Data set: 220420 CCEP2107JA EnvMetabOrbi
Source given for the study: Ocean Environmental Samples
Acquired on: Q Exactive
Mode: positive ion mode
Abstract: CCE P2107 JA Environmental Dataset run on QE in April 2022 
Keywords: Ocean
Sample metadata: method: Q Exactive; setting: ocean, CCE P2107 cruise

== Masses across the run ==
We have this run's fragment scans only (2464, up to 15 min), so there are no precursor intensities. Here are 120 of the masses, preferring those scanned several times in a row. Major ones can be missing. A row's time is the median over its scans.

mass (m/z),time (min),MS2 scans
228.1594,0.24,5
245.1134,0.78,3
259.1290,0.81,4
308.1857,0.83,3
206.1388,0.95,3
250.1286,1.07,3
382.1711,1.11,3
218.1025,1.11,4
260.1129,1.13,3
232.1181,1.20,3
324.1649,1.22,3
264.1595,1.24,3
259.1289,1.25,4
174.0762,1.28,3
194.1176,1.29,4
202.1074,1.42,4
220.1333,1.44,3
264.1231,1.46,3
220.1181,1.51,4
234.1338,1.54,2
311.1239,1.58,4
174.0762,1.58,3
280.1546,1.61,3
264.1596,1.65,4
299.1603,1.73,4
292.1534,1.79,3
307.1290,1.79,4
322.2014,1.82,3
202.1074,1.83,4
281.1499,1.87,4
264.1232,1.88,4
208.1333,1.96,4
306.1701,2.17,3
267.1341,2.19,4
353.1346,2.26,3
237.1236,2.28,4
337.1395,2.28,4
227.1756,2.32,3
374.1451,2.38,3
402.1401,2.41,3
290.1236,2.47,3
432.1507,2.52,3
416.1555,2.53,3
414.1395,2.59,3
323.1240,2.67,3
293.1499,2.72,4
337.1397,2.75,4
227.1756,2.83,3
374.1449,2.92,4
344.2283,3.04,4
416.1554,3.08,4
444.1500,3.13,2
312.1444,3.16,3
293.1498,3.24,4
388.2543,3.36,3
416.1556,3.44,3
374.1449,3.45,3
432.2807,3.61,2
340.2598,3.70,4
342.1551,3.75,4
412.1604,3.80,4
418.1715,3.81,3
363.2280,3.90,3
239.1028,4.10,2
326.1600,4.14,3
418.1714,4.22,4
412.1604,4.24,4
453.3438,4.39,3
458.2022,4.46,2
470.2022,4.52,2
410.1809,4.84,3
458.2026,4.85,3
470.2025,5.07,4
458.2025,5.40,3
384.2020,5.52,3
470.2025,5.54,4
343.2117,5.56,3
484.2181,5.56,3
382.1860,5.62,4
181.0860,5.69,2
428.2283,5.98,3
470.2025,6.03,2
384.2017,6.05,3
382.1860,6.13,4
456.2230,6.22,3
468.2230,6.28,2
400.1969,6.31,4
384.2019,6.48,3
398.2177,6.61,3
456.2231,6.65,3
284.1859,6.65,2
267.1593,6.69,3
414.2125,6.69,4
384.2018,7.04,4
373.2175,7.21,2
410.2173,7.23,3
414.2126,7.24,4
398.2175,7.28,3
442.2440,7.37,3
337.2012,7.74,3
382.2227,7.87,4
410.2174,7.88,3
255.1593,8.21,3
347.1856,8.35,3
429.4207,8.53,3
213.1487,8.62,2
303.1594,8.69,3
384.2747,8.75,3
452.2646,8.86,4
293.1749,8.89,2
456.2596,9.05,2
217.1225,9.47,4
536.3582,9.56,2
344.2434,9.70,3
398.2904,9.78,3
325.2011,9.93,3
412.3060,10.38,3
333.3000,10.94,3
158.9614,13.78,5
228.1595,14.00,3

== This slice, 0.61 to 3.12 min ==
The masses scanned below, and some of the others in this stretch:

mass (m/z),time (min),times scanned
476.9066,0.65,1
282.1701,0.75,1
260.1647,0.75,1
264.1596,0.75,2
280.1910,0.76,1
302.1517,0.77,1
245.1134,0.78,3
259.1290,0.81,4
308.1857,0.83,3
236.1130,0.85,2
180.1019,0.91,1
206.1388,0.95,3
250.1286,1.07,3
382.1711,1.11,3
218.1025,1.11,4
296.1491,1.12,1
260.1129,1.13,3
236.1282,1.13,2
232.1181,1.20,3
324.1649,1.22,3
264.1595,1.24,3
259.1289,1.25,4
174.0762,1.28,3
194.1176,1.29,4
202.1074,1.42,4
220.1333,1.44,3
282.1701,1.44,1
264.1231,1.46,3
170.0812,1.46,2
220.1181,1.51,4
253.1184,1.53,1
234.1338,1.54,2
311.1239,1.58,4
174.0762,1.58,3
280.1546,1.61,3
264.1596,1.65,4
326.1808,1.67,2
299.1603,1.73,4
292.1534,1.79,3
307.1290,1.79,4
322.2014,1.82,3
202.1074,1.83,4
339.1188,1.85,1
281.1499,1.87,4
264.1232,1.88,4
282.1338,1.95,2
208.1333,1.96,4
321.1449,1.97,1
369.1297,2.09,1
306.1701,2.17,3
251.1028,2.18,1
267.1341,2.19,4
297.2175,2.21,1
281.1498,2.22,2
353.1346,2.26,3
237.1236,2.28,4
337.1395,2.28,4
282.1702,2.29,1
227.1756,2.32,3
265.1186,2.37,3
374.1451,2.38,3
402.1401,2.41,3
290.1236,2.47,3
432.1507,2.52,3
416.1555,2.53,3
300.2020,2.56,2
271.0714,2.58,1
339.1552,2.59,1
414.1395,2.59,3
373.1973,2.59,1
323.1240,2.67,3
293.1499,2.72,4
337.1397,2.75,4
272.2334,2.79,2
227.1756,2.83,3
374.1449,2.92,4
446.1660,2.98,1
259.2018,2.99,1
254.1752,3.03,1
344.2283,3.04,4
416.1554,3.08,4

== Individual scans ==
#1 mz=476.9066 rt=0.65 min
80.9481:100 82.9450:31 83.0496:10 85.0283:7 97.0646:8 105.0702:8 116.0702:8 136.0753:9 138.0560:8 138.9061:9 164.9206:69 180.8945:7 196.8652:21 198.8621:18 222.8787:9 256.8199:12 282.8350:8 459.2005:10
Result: Likely inorganic or metal-containing ion. Estimated probability 0.80.

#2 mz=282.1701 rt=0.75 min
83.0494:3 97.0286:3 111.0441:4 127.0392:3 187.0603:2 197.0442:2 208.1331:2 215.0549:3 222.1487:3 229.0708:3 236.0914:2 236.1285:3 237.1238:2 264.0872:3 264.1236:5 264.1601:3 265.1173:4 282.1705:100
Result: The ion is C15H24NO4+. This scan alone may not settle the call. Estimated probability 0.98.
Peak assignments:
  83.0494 C5H7O+ (loss of C10H17NO3)
  97.0286 C5H5O2+ (loss of C10H19NO2)
  111.0441 C6H7O2+ (loss of C9H17NO2)
  127.0392 C6H7O3+ (loss of C9H17NO)
  208.1331 C12H18NO2+ (loss of C3H6O2)
  222.1487 C13H20NO2+ (loss of C2H4O2)
  236.1285 C13H18NO3+ (loss of C2H6O)
  264.1601 C15H22NO3+ (loss of H2O)
  282.1705 precursor

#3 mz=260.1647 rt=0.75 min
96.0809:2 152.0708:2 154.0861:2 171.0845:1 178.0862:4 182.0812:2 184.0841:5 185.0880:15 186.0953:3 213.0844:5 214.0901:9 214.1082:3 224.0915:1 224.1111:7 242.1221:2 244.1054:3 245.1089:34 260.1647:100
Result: By mass alone: 154.0861 C8H12NO2+, 152.0708 C8H10NO2+.

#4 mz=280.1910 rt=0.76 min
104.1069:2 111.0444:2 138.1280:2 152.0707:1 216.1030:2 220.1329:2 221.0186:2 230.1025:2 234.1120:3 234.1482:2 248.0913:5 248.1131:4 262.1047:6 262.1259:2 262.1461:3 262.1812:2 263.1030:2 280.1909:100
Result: Tentative composition C16H26NO3+. The call may need more than this one scan.

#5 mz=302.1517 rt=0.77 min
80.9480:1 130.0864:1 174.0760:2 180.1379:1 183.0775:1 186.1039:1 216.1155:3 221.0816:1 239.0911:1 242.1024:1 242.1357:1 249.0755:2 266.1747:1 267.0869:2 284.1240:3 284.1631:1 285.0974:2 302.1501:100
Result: Precursor loses HCl to 266.1747. By mass alone: 130.0864 C6H12NO2+.

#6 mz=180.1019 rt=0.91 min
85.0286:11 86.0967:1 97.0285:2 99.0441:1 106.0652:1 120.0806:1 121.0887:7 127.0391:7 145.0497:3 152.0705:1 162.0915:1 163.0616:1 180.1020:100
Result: Precursor loses H2O to 162.0915. By mass alone: 120.0806 C8H10N+, 106.0652 C7H8N+, 99.0441 C5H7O2+, 97.0285 C5H5O2+, 86.0967 C5H12N+, 85.0286 C4H5O2+.

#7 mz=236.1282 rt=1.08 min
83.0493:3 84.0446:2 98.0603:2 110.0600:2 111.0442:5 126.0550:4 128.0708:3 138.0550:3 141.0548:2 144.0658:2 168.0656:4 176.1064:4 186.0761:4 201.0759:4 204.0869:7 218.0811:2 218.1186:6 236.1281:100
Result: The ion is C13H18NO3+. Estimated probability 1.00.
Peak assignments:
  83.0493 C5H7O+ (loss of C8H11NO2)
  84.0446 C4H6NO+ (loss of C9H12O2)
  98.0603 C5H8NO+ (loss of C8H10O2)
  110.0600 C6H8NO+ (loss of C7H10O2)
  111.0442 C6H7O2+ (loss of C7H11NO)
  126.0550 C6H8NO2+ (loss of C7H10O)
  128.0708 C6H10NO2+ (loss of C7H8O)
  138.0550 C7H8NO2+ (loss of C6H10O)
  141.0548 C7H9O3+ (loss of C6H9N)
  144.0658 C6H10NO3+ (loss of C7H8)
  168.0656 C8H10NO3+ (loss of C5H8)
  176.1064 C11H14NO+ (loss of C2H4O2)
  218.1186 C13H16NO2+ (loss of H2O)
  236.1281 precursor

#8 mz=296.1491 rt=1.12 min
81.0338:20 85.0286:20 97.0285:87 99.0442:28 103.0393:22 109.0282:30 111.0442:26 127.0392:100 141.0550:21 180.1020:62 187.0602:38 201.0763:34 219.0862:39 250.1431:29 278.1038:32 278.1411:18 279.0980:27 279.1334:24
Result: Tentative formulas, best first: C15H22NO5+, score 0.88. If right, neutral C15H21NO5, [M+H]+. If C15H22NO5+: fragment formulas: 250.1431 C14H20NO3+, 201.0763 C9H13O5+, 187.0602 C8H11O5+, 180.1020 C10H14NO2+, 141.0550 C7H9O3+, 127.0392 C6H7O3+, 111.0442 C6H7O2+, 109.0282 C6H5O2+, 103.0393 C4H7O3+, 99.0442 C5H7O2+, 97.0285 C5H5O2+, 85.0286 C4H5O2+, 81.0338 C5H5O+. Precursor loses CH2O2 to 250.1431.

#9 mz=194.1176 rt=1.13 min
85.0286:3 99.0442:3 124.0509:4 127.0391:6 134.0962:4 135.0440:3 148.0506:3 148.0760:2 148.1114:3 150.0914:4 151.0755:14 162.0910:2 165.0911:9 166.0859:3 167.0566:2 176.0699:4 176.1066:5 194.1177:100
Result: Precursor loses H2O to 176.1066, C2H4 to 166.0859, C3H9N to 135.0440, C2H4O2 to 134.0962. By mass alone: 165.0911 C10H13O2+, 151.0755 C9H11O2+, 150.0914 C9H12NO+, 134.0962 C9H12N+, 124.0509 C5H6N3O+, 99.0442 C5H7O2+, 85.0286 C4H5O2+.

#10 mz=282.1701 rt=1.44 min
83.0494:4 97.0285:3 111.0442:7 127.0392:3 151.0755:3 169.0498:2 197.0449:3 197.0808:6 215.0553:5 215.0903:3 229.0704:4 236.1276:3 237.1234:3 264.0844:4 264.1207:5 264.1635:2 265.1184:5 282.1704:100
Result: Tentative composition C15H24NO4+. Estimated probability 0.52.
Peak assignments:
  83.0494 C5H7O+ (loss of C10H17NO3)
  97.0285 C5H5O2+ (loss of C10H19NO2)
  111.0442 C6H7O2+ (loss of C9H17NO2)
  127.0392 C6H7O3+ (loss of C9H17NO)
  151.0755 C9H11O2+ (loss of C6H13NO2)
  169.0498 C8H9O4+ (loss of C7H15N)
  197.0808 C10H13O4+ (loss of C5H11N)
  236.1276 C13H18NO3+ (loss of C2H6O)
  282.1704 precursor

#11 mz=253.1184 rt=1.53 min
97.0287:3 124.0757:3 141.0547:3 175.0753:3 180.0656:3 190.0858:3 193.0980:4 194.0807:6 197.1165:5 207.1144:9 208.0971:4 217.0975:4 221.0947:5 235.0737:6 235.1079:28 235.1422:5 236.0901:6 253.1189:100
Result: C12H17N2O4+; most likely C12H16N2O4 as [M+H]+. No structure assigned. Estimated probability 0.81.
Peak assignments:
  97.0287 C5H5O2+ (loss of C7H12N2O2)
  124.0757 C7H10NO+ (loss of C5H7NO3)
  141.0547 C7H9O3+ (loss of C5H8N2O)
  175.0753 C11H11O2+ (loss of CH6N2O2)
  180.0656 C9H10NO3+ (loss of C3H7NO)
  190.0858 C11H12NO2+ (loss of CH5NO2)
  193.0980 C10H13N2O2+ (loss of C2H4O2)
  194.0807 C10H12NO3+ (loss of C2H5NO)
  197.1165 C11H17O3+ (loss of CN2O)
  208.0971 C11H14NO3+ (loss of CH3NO)
  217.0975 C12H13N2O2+ (loss of 2 H2O)
  235.1079 C12H15N2O3+ (loss of H2O)
  253.1189 precursor

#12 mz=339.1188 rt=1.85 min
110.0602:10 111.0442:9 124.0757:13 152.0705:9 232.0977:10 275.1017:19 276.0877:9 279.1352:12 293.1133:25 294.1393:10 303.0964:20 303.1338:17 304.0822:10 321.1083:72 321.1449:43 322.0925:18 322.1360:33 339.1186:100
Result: C15H19N2O7+; most likely C15H18N2O7 as [M+H]+. No structure assigned. Estimated probability 0.85.
Peak assignments:
  110.0602 C6H8NO+
  111.0442 C6H7O2+
  124.0757 C7H10NO+
  152.0705 C8H10NO2+ (loss of C7H9NO5)
  232.0977 C13H14NO3+ (loss of C2H5NO4)
  276.0877 C14H14NO5+ (loss of CH5NO2)
  293.1133 C14H17N2O5+ (loss of CH2O2)
  304.0822 C15H14NO6+ (loss of H2O + NH3)
  321.1083 C15H17N2O6+ (loss of H2O)
  322.0925 C15H16NO7+ (loss of NH3)
  339.1186 precursor

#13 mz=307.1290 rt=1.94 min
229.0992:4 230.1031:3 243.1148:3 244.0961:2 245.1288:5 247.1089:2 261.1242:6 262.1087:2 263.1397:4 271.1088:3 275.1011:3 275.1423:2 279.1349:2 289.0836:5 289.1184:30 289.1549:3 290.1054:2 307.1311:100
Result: Tentative formulas, best first: C15H19N2O5+, score 0.98. If right, neutral C15H18N2O5, [M+H]+. If C15H19N2O5+: assigned product ions: 289.1184 C15H17N2O4+, 279.1349 C14H19N2O4+, 271.1088 C15H15N2O3+, 263.1397 C14H19N2O3+, 261.1242 C14H17N2O3+, 247.1089 C13H15N2O3+, 245.1288 C14H17N2O2+, 230.1031 C10H16NO5+. Precursor loses H2O to 289.1184, CO2 to 263.1397, CH2O2 to 261.1242.

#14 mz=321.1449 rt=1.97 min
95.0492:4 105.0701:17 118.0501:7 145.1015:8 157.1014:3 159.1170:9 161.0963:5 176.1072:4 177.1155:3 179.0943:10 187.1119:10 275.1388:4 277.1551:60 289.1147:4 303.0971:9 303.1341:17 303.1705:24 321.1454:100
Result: Tentative composition C16H21N2O5+. Estimated probability 0.72.
Peak assignments:
  95.0492 C6H7O+
  105.0701 C8H9+
  118.0501 C4H8NO3+
  145.1015 C11H13+ (loss of C5H8N2O5)
  157.1014 C12H13+ (loss of C4H8N2O5)
  159.1170 C12H15+ (loss of C4H6N2O5)
  161.0963 C11H13O+ (loss of C5H8N2O4)
  176.1072 C11H14NO+ (loss of C5H7NO4)
  179.0943 C10H13NO2+•
  187.1119 C13H15O+ (loss of C3H6N2O4)
  275.1388 C15H19N2O3+ (loss of CH2O2)
  277.1551 C15H21N2O3+ (loss of CO2)
  303.1341 C16H19N2O4+ (loss of H2O)
  321.1454 precursor

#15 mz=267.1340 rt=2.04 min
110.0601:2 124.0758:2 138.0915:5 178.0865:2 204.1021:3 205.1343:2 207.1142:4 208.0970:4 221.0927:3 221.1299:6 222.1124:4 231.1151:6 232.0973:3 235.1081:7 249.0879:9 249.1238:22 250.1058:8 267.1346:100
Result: C13H19N2O4+; most likely C13H18N2O4 as [M+H]+. No structure assigned. Estimated probability 0.74.
Peak assignments:
  110.0601 C6H8NO+ (loss of C7H11NO3)
  124.0758 C7H10NO+ (loss of C6H9NO3)
  138.0915 C8H12NO+ (loss of C5H7NO3)
  178.0865 C10H12NO2+ (loss of C3H7NO2)
  204.1021 C12H14NO2+ (loss of CH5NO2)
  205.1343 C12H17N2O+ (loss of CH2O3)
  208.0970 C11H14NO3+ (loss of C2H5NO)
  221.0927 C11H13N2O3+ (loss of C2H6O)
  222.1124 C12H16NO3+ (loss of CH3NO)
  232.0973 C13H14NO3+ (loss of H2O + NH3)
  235.1081 C12H15N2O3+ (loss of CH4O)
  249.1238 C13H17N2O3+ (loss of H2O)
  267.1346 precursor

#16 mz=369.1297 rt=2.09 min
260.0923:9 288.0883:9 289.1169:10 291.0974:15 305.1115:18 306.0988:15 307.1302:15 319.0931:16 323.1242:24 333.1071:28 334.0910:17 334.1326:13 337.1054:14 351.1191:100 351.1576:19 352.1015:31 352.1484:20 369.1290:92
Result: The ion is C16H21N2O8+.

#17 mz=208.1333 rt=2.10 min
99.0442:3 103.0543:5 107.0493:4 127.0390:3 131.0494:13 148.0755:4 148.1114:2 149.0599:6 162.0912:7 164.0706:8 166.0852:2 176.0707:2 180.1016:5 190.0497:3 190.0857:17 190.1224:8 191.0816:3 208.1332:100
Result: The ion is C12H18NO2+. Estimated probability 0.99.
Peak assignments:
  99.0442 C5H7O2+ (loss of C7H11N)
  103.0543 C8H7+ (loss of C4H11NO2)
  107.0493 C7H7O+ (loss of C5H11NO)
  131.0494 C9H7O+
  148.0755 C9H10NO+ (loss of C3H8O)
  148.1114 C10H14N+ (loss of C2H4O2)
  149.0599 C9H9O2+ (loss of C3H9N)
  162.0912 C10H12NO+ (loss of C2H6O)
  164.0706 C9H10NO2+ (loss of C3H8)
  180.1016 C10H14NO2+ (loss of C2H4)
  190.1224 C12H16NO+ (loss of H2O)
  208.1332 precursor

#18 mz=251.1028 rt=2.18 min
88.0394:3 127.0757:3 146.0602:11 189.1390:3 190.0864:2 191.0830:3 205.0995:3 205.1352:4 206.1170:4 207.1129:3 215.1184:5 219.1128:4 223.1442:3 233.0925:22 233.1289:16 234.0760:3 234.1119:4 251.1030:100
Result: The ion is C12H15N2O4+.

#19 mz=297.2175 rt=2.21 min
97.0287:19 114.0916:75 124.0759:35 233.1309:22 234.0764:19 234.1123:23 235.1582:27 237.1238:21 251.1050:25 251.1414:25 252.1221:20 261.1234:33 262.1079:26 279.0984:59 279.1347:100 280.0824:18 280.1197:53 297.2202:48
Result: By mass alone: 124.0759 C7H10NO+, 114.0916 C6H12NO+, 97.0287 C5H5O2+.

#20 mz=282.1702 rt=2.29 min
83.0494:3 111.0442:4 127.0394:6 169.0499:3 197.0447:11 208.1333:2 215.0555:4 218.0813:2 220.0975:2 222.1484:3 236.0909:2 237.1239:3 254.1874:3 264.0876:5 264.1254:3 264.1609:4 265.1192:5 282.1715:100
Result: The ion is C15H24NO4+. This scan alone may not settle the call.

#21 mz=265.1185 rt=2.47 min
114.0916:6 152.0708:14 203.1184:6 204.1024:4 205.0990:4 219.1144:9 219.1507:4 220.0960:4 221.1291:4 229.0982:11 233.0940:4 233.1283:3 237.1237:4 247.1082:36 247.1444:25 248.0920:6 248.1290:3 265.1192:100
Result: Tentative composition C13H17N2O4+. This scan alone may not settle the call. Estimated probability 0.74.
Peak assignments:
  114.0916 C6H12NO+ (loss of C7H5NO3)
  152.0708 C8H10NO2+ (loss of C5H7NO2)
  203.1184 C12H15N2O+ (loss of CH2O3)
  204.1024 C12H14NO2+ (loss of CH3NO2)
  221.1291 C12H17N2O2+ (loss of CO2)
  229.0982 C13H13N2O2+ (loss of 2 H2O)
  237.1237 C12H17N2O3+ (loss of CO)
  247.1082 C13H15N2O3+ (loss of H2O)
  248.0920 C13H14NO4+ (loss of NH3)
  265.1192 precursor

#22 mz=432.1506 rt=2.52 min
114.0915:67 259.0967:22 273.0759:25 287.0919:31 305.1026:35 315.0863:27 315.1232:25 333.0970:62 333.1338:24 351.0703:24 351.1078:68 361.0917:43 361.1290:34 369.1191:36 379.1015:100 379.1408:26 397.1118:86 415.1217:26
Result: The ion is C18H26NO11+. Estimated probability 0.95.
Peak assignments:
  259.0967 C15H15O4+
  273.0759 C15H13O5+
  287.0919 C16H15O5+
  305.1026 C16H17O6+
  315.0863 C17H15O6+
  333.0970 C17H17O7+
  351.1078 C17H19O8+
  361.0917 C18H17O8+
  369.1191 C17H21O9+ (loss of CH5NO2)

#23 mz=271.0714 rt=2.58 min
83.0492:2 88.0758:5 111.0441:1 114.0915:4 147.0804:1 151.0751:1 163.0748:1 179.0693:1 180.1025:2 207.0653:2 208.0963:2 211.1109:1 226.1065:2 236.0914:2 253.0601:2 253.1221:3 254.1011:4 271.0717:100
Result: Precursor loses H2O to 253.0601. By mass alone: 111.0441 C6H7O2+, 88.0758 C4H10NO+, 83.0492 C5H7O+.

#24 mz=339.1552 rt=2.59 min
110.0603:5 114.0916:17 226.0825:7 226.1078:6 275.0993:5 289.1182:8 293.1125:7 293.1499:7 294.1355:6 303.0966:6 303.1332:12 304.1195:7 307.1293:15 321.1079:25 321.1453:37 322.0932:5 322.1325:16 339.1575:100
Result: Precursor loses H2O to 321.1453, CH4O to 307.1293, 2 H2O to 303.1332, C2H6O to 293.1125. By mass alone: 114.0916 C6H12NO+, 110.0603 C6H8NO+.

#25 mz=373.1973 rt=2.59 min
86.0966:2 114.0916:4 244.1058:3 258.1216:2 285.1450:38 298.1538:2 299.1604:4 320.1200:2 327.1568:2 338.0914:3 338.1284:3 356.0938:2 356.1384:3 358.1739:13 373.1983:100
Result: C17H29N2O7+; most likely C17H28N2O7 as [M+H]+. No structure assigned. Estimated probability 0.90.
Peak assignments:
  86.0966 C5H12N+
  114.0916 C6H12NO+
  285.1450 C13H21N2O5+ (loss of C4H8O2)
  299.1604 C14H23N2O5+ (loss of C3H6O2)
  358.1739 C16H26N2O7+•
  373.1983 precursor

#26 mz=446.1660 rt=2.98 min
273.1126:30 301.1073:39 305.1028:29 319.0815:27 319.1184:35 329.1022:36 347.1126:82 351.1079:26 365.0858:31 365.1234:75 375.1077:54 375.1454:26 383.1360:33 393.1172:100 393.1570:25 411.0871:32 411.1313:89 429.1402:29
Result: C19H28NO11+; most likely C19H24O11 as [M+NH4]+. No structure assigned. Estimated probability 0.98.
Peak assignments:
  273.1126 C16H17O4+
  301.1073 C17H17O5+
  305.1028 C16H17O6+
  319.0815 C16H15O7+
  319.1184 C17H19O6+
  329.1022 C18H17O6+
  347.1126 C18H19O7+
  351.1079 C17H19O8+
  365.1234 C18H21O8+
  375.1077 C19H19O8+
  429.1402 C19H25O11+ (loss of NH3)

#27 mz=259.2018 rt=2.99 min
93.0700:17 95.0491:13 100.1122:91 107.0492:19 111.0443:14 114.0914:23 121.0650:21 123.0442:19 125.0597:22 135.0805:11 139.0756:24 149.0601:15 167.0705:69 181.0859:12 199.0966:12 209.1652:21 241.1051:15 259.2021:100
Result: Tentative composition C13H27N2O3+. Estimated probability 0.54.
Peak assignments:
  93.0700 C7H9+
  95.0491 C6H7O+
  100.1122 C6H14N+ (loss of C7H13NO3)
  107.0492 C7H7O+
  111.0443 C6H7O2+
  114.0914 C6H12NO+ (loss of C7H15NO2)
  121.0650 C8H9O+
  123.0442 C7H7O2+
  125.0597 C7H9O2+
  135.0805 C9H11O+
  139.0756 C8H11O2+
  209.1652 C12H21N2O+
  259.2021 precursor

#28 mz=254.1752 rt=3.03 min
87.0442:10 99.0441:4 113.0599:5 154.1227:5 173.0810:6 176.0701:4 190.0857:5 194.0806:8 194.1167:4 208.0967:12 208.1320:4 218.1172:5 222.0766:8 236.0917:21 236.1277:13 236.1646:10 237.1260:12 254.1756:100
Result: The ion is C14H24NO3+. This scan alone may not settle the call.

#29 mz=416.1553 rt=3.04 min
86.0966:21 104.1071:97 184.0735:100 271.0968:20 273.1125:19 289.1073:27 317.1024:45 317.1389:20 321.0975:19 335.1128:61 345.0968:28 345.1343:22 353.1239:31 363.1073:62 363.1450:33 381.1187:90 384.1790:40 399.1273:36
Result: Tentative formulas, best first: C18H26NO10+, score 0.89. If C18H26NO10+: peaks explained: 381.1187 C18H21O9+, 363.1073 C18H19O8+, 353.1239 C17H21O8+, 345.0968 C18H17O7+, 335.1128 C17H19O7+, 321.0975 C16H17O7+, 317.1024 C17H17O6+, 289.1073 C16H17O5+, 273.1125 C16H17O4+, 271.0968 C16H15O4+. Precursor loses H2O + NH3 to 381.1187.

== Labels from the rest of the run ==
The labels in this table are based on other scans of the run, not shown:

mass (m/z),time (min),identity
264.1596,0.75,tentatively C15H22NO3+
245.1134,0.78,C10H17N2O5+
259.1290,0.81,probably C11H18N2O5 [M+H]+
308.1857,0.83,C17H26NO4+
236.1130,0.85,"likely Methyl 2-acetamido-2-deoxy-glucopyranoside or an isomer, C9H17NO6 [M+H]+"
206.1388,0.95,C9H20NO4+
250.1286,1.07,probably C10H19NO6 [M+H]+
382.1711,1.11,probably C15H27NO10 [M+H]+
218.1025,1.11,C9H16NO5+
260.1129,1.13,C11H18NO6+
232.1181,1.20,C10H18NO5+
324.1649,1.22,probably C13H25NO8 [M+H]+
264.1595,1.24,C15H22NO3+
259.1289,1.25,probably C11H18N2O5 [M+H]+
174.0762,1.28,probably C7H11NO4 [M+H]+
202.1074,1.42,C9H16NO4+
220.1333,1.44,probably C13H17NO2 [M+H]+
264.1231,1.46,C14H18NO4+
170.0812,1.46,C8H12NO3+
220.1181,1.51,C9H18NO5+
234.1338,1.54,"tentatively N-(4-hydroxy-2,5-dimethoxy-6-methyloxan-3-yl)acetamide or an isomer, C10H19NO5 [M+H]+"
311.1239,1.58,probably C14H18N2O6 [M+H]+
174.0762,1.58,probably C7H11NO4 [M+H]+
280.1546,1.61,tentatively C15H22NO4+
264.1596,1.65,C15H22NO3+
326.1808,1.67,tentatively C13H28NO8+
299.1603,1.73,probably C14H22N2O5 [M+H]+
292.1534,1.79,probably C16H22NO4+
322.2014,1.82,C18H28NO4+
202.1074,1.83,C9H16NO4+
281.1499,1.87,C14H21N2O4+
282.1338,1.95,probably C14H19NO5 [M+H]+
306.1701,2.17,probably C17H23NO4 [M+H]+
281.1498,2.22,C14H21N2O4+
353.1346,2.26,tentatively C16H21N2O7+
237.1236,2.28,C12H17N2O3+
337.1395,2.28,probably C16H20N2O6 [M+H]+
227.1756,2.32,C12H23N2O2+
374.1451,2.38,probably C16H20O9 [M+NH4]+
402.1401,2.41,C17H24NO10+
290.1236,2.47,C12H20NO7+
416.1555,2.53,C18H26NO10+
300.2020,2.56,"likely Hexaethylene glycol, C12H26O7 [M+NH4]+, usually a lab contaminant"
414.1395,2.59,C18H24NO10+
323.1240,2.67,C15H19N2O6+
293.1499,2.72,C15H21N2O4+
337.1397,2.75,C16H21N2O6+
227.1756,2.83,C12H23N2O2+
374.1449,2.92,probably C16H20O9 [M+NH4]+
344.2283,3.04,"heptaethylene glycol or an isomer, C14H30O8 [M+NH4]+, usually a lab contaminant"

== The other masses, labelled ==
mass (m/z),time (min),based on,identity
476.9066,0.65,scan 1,probably an inorganic or metal-containing ion
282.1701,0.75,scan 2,probably C15H24NO4+
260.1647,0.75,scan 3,unknown
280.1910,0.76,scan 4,tentatively C16H26NO3+
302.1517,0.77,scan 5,unknown
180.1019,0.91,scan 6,unknown
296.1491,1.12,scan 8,unknown
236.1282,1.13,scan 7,C13H18NO3+
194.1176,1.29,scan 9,unknown
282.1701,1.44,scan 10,tentatively C15H24NO4+
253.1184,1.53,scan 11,probably C12H16N2O4 [M+H]+
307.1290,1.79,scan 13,unknown
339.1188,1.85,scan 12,probably C15H18N2O7 [M+H]+
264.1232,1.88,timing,probably [M+H-H2O]+ of the molecule that gives 282.1338 (C14H19NO5)
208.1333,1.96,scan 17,C12H18NO2+
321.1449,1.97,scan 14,tentatively C16H21N2O5+
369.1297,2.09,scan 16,probably C16H21N2O8+
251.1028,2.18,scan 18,probably C12H15N2O4+
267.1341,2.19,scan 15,probably C13H18N2O4 [M+H]+
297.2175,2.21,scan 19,unknown
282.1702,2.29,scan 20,probably C15H24NO4+
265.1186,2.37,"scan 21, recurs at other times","tentatively C13H17N2O4+ (perhaps background, or a peak's tail)"
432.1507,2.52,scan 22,C18H26NO11+
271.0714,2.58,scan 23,unknown
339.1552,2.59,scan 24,unknown
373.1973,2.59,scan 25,probably C17H28N2O7 [M+H]+
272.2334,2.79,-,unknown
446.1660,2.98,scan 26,probably C19H24O11 [M+NH4]+
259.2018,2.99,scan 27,tentatively C13H27N2O3+
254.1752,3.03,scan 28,probably C14H24NO3+
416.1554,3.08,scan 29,unknown

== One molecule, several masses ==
- At 1.95 min, 2 masses probably come from one molecule, C14H19NO5: 282.1338 [M+H]+ and 264.1232 [M+H-H2O]+.